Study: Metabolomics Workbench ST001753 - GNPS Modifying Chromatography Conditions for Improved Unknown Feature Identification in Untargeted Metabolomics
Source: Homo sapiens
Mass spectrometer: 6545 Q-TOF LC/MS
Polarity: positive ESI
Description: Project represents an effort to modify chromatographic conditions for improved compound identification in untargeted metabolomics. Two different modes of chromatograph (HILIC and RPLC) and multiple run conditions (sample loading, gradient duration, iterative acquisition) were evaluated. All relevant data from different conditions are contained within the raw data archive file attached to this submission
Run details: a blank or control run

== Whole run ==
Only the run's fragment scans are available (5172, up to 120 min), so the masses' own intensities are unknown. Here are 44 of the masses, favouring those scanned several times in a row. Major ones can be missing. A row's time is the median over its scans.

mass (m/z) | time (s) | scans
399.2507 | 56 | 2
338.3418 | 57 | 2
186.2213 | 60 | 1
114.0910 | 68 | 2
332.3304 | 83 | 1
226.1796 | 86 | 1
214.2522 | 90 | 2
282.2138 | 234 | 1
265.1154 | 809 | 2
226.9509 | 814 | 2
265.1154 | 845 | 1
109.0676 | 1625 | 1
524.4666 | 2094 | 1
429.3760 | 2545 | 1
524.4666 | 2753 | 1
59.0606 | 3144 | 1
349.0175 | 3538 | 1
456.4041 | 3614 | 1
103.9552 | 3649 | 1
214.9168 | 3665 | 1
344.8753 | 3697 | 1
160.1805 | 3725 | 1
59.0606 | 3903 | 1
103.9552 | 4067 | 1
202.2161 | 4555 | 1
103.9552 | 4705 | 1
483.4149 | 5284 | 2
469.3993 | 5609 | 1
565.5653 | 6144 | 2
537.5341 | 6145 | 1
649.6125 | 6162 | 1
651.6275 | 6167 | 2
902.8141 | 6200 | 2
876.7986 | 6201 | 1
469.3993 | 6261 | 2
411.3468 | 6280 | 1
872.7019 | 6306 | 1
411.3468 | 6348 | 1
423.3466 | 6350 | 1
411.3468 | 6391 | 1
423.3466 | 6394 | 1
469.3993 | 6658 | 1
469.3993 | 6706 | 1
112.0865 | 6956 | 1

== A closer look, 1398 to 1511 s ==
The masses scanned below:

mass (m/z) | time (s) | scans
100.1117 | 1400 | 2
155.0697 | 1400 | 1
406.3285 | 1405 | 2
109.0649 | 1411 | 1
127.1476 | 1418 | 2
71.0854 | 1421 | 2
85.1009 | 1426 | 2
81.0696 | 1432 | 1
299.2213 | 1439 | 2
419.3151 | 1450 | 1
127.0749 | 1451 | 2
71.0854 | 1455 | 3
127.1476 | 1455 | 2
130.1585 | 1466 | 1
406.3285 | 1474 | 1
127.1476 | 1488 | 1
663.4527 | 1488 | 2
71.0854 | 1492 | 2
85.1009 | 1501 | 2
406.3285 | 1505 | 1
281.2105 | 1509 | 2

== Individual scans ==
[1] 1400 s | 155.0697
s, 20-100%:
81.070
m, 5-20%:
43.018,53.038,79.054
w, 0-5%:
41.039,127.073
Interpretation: Composition C8H11O3+; not identified further. Estimated probability 1.00.
Peak formulas, by exact mass: 43.018: C2H3O+; 53.038: C4H5+; 79.054: C6H7+ (loss of C2H4O3); 81.070: C6H9+ (loss of C2H2O3)

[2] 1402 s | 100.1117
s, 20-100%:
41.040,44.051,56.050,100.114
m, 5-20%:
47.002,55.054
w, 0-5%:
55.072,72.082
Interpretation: Mass differences fit C2H7N to 55.054. Small ions: 56.050 C3H6N+, 55.054 C4H7+.

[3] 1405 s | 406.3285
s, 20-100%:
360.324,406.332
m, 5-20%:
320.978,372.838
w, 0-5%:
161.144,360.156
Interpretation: Mass differences fit CH2O2 to 360.324. Formula candidates: C25H44NO3+ 0.55. If right, neutral C25H43NO3, [M+H]+.

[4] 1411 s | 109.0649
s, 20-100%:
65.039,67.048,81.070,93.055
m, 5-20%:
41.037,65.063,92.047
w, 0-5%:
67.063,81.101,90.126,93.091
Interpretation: Ion C7H9O+, likely [M+H]+ of C7H8O; structure open. Estimated probability 0.84.
Structure candidates for C7H8O [M+H]+, most likely first: 3-ethynylpenta-1,4-dien-3-ol, C#CC(O)(C=C)C=C: 0.16; other: 0.84
Peak formulas, by exact mass: 65.039: C5H5+ (loss of C2H4O); 81.070: C6H9+ (loss of CO)

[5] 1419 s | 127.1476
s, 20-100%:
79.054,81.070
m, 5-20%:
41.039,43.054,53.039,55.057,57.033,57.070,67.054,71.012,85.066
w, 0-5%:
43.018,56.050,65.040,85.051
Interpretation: Composition C9H19+; not identified further. Some main peaks are unassigned, so the spectrum may be mixed.

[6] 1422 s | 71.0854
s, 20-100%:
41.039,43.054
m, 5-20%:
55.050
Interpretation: Composition C5H11+; not identified further. Possibly formed in the source. Estimated probability 0.96.
Peak formulas, by exact mass: 41.039: C3H5+ (loss of C2H6); 43.054: C3H7+ (loss of C2H4)

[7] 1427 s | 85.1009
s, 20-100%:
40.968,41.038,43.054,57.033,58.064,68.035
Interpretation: Tentative composition C6H13+. This spectrum alone may not be enough to confirm it. Estimated probability 0.78.
Peak formulas, by exact mass: 41.038: C3H5+ (loss of C3H8); 43.054: C3H7+ (loss of C3H6)

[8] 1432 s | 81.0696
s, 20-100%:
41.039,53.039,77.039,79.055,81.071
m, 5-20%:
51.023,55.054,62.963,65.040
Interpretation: Tentative composition C6H9+. Possibly formed in the source. Estimated probability 0.73.
Peak formulas, by exact mass: 41.039: C3H5+ (loss of C3H4); 51.023: C4H3+ (loss of C2H6); 53.039: C4H5+ (loss of C2H4); 55.054: C4H7+ (loss of C2H2); 65.040: C5H5+ (loss of CH4)

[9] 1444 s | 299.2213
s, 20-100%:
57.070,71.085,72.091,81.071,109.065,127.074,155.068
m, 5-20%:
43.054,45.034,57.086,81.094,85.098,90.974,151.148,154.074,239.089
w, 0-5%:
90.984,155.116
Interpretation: Tentative composition C17H31O4+. Another ion of the same compound would help confirm this. Estimated probability 0.89.
Peak formulas, by exact mass: 43.054: C3H7+; 45.034: C2H5O+; 57.070: C4H9+; 71.085: C5H11+; 81.071: C6H9+; 109.065: C7H9O+; 151.148: C11H19+

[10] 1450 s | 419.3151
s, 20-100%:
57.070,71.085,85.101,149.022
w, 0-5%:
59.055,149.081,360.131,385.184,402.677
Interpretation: Formula candidates: C26H43O4+ 0.85. If right, neutral C26H42O4, [M+H]+. Under C26H43O4+: fragments: 149.022 C8H5O3+, 85.101 C6H13+, 71.085 C5H11+, 57.070 C4H9+. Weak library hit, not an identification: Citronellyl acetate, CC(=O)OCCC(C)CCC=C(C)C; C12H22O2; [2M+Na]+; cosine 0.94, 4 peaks.

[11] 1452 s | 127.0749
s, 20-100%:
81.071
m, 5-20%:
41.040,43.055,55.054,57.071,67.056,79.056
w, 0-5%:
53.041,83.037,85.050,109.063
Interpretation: Tentative composition C7H11O2+. This spectrum alone may not be enough to confirm it.

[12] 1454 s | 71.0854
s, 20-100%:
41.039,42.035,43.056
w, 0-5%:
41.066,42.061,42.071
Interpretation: Composition C5H11+; not identified further. This scan alone may not settle the call. Estimated probability 0.96.
Peak formulas, by exact mass: 41.039: C3H5+ (loss of C2H6)

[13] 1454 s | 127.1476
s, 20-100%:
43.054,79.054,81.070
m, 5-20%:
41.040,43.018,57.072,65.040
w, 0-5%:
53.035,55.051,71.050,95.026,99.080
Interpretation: Composition C9H19+; not identified further. Some main peaks are unassigned, so the spectrum may be mixed.

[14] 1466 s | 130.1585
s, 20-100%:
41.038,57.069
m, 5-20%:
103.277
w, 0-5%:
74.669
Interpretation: Composition C8H20N+; not identified further. Estimated probability 1.00. Likely class: Organonitrogen compounds.
Peak formulas, by exact mass: 41.038: C3H5+; 57.069: C4H9+ (loss of C4H11N)

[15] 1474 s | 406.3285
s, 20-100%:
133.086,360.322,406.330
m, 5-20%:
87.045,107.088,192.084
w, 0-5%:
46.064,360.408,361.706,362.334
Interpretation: Mass differences fit CH2O2 to 360.322. Small ions: 87.045 C4H7O2+. Formula candidates: C20H44N3O5+ 0.19.

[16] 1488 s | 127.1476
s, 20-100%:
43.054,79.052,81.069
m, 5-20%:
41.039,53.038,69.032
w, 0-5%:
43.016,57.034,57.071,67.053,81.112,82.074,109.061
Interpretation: Composition C9H19+; not identified further. Some main peaks are unassigned, so the spectrum may be mixed.

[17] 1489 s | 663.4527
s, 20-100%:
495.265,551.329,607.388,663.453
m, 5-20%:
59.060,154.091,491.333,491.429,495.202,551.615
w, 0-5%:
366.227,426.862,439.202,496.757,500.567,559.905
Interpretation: [M+H]+ of C42H63O4P, probably Tris(2,4-di-tert-butylphenyl)phosphate, CC(C)(C)c1ccc(OP(=O)(Oc2ccc(C(C)(C)C)cc2C(C)(C)C)Oc2ccc(C(C)(C)C)cc2C(C)(C)C)c(C(C)(C)C)c1. Estimated probability 0.75. Likely class: Organic phosphoric acids and derivatives.
Structure candidates for C42H63O4P [M+H]+, most likely first: Tris(2,4-di-tert-butylphenyl)phosphate, CC(C)(C)c1ccc(OP(=O)(Oc2ccc(C(C)(C)C)cc2C(C)(C)C)Oc2ccc(C(C)(C)C)cc2C(C)(C)C)c(C(C)(C)C)c1: 0.75; other: 0.25
Peak formulas, by exact mass: 491.429: C35H55O+; 495.265: C30H40O4P+; 551.329: C34H48O4P+; 607.388: C38H56O4P+ (loss of C4H8); 663.453: precursor

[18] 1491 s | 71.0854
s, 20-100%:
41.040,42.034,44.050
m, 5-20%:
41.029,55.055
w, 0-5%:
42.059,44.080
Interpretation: Composition C5H11+; not identified further. This scan alone may not settle the call. Estimated probability 0.98.
Peak formulas, by exact mass: 41.040: C3H5+ (loss of C2H6); 55.055: C4H7+ (loss of CH4)

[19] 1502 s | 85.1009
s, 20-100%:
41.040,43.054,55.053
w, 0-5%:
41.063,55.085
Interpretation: Composition C6H13+; not identified further. Estimated probability 0.92.
Peak formulas, by exact mass: 43.054: C3H7+ (loss of C3H6); 55.053: C4H7+ (loss of C2H6)

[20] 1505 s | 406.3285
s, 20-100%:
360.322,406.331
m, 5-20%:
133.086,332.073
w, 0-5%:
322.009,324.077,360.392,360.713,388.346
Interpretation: Tentative composition C23H45NNaO3+. Estimated probability 0.52.
Peak formulas, by exact mass: 360.322: C22H43NNaO+ (loss of CH2O2); 406.331: precursor

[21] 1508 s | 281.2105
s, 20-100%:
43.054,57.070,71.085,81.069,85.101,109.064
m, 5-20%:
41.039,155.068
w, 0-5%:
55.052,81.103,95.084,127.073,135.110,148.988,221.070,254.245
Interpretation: Composition C17H29O3+; not identified further. Estimated probability 0.99.
Peak formulas, by exact mass: 41.039: C3H5+; 43.054: C3H7+; 57.070: C4H9+; 71.085: C5H11+; 81.069: C6H9+; 85.101: C6H13+; 109.064: C7H9O+

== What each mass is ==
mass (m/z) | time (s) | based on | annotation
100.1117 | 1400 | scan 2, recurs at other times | not assigned (perhaps background, or a peak's tail)
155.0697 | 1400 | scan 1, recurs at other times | C8H11O3+ (perhaps background, or a peak's tail)
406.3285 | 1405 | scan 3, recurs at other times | not assigned (perhaps background, or a peak's tail)
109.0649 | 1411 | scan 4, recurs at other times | probably C7H8O [M+H]+ (perhaps background, or a peak's tail)
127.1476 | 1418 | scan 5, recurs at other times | probably C9H19+ (the spectrum may be mixed) (perhaps background, or a peak's tail)
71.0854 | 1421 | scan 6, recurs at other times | probably C5H11+ (perhaps background, or a peak's tail)
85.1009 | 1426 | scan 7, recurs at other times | tentatively C6H13+ (perhaps background, or a peak's tail)
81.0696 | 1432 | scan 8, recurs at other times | tentatively C6H9+ (perhaps background, or a peak's tail)
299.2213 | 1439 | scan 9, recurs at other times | tentatively C17H31O4+ (perhaps background, or a peak's tail)
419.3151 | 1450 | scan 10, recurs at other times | not assigned (perhaps background, or a peak's tail)
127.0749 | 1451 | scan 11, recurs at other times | tentatively C7H11O2+ (perhaps background, or a peak's tail)
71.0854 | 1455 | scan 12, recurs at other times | probably C5H11+ (perhaps background, or a peak's tail)
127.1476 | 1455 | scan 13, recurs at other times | probably C9H19+ (the spectrum may be mixed) (perhaps background, or a peak's tail)
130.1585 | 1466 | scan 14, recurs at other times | C8H20N+ (perhaps background, or a peak's tail)
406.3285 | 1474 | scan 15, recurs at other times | not assigned (perhaps background, or a peak's tail)
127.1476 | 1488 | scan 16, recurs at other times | probably C9H19+ (the spectrum may be mixed) (perhaps background, or a peak's tail)
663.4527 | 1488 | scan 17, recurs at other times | likely Tris(2,4-di-tert-butylphenyl)phosphate, C42H63O4P [M+H]+, usually a lab contaminant (perhaps background, or a peak's tail)
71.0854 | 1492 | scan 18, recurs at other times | probably C5H11+ (perhaps background, or a peak's tail)
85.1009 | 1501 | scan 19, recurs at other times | C6H13+ (perhaps background, or a peak's tail)
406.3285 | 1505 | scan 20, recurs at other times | tentatively C23H45NNaO3+ (perhaps background, or a peak's tail)
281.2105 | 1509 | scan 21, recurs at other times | C17H29O3+ (perhaps background, or a peak's tail)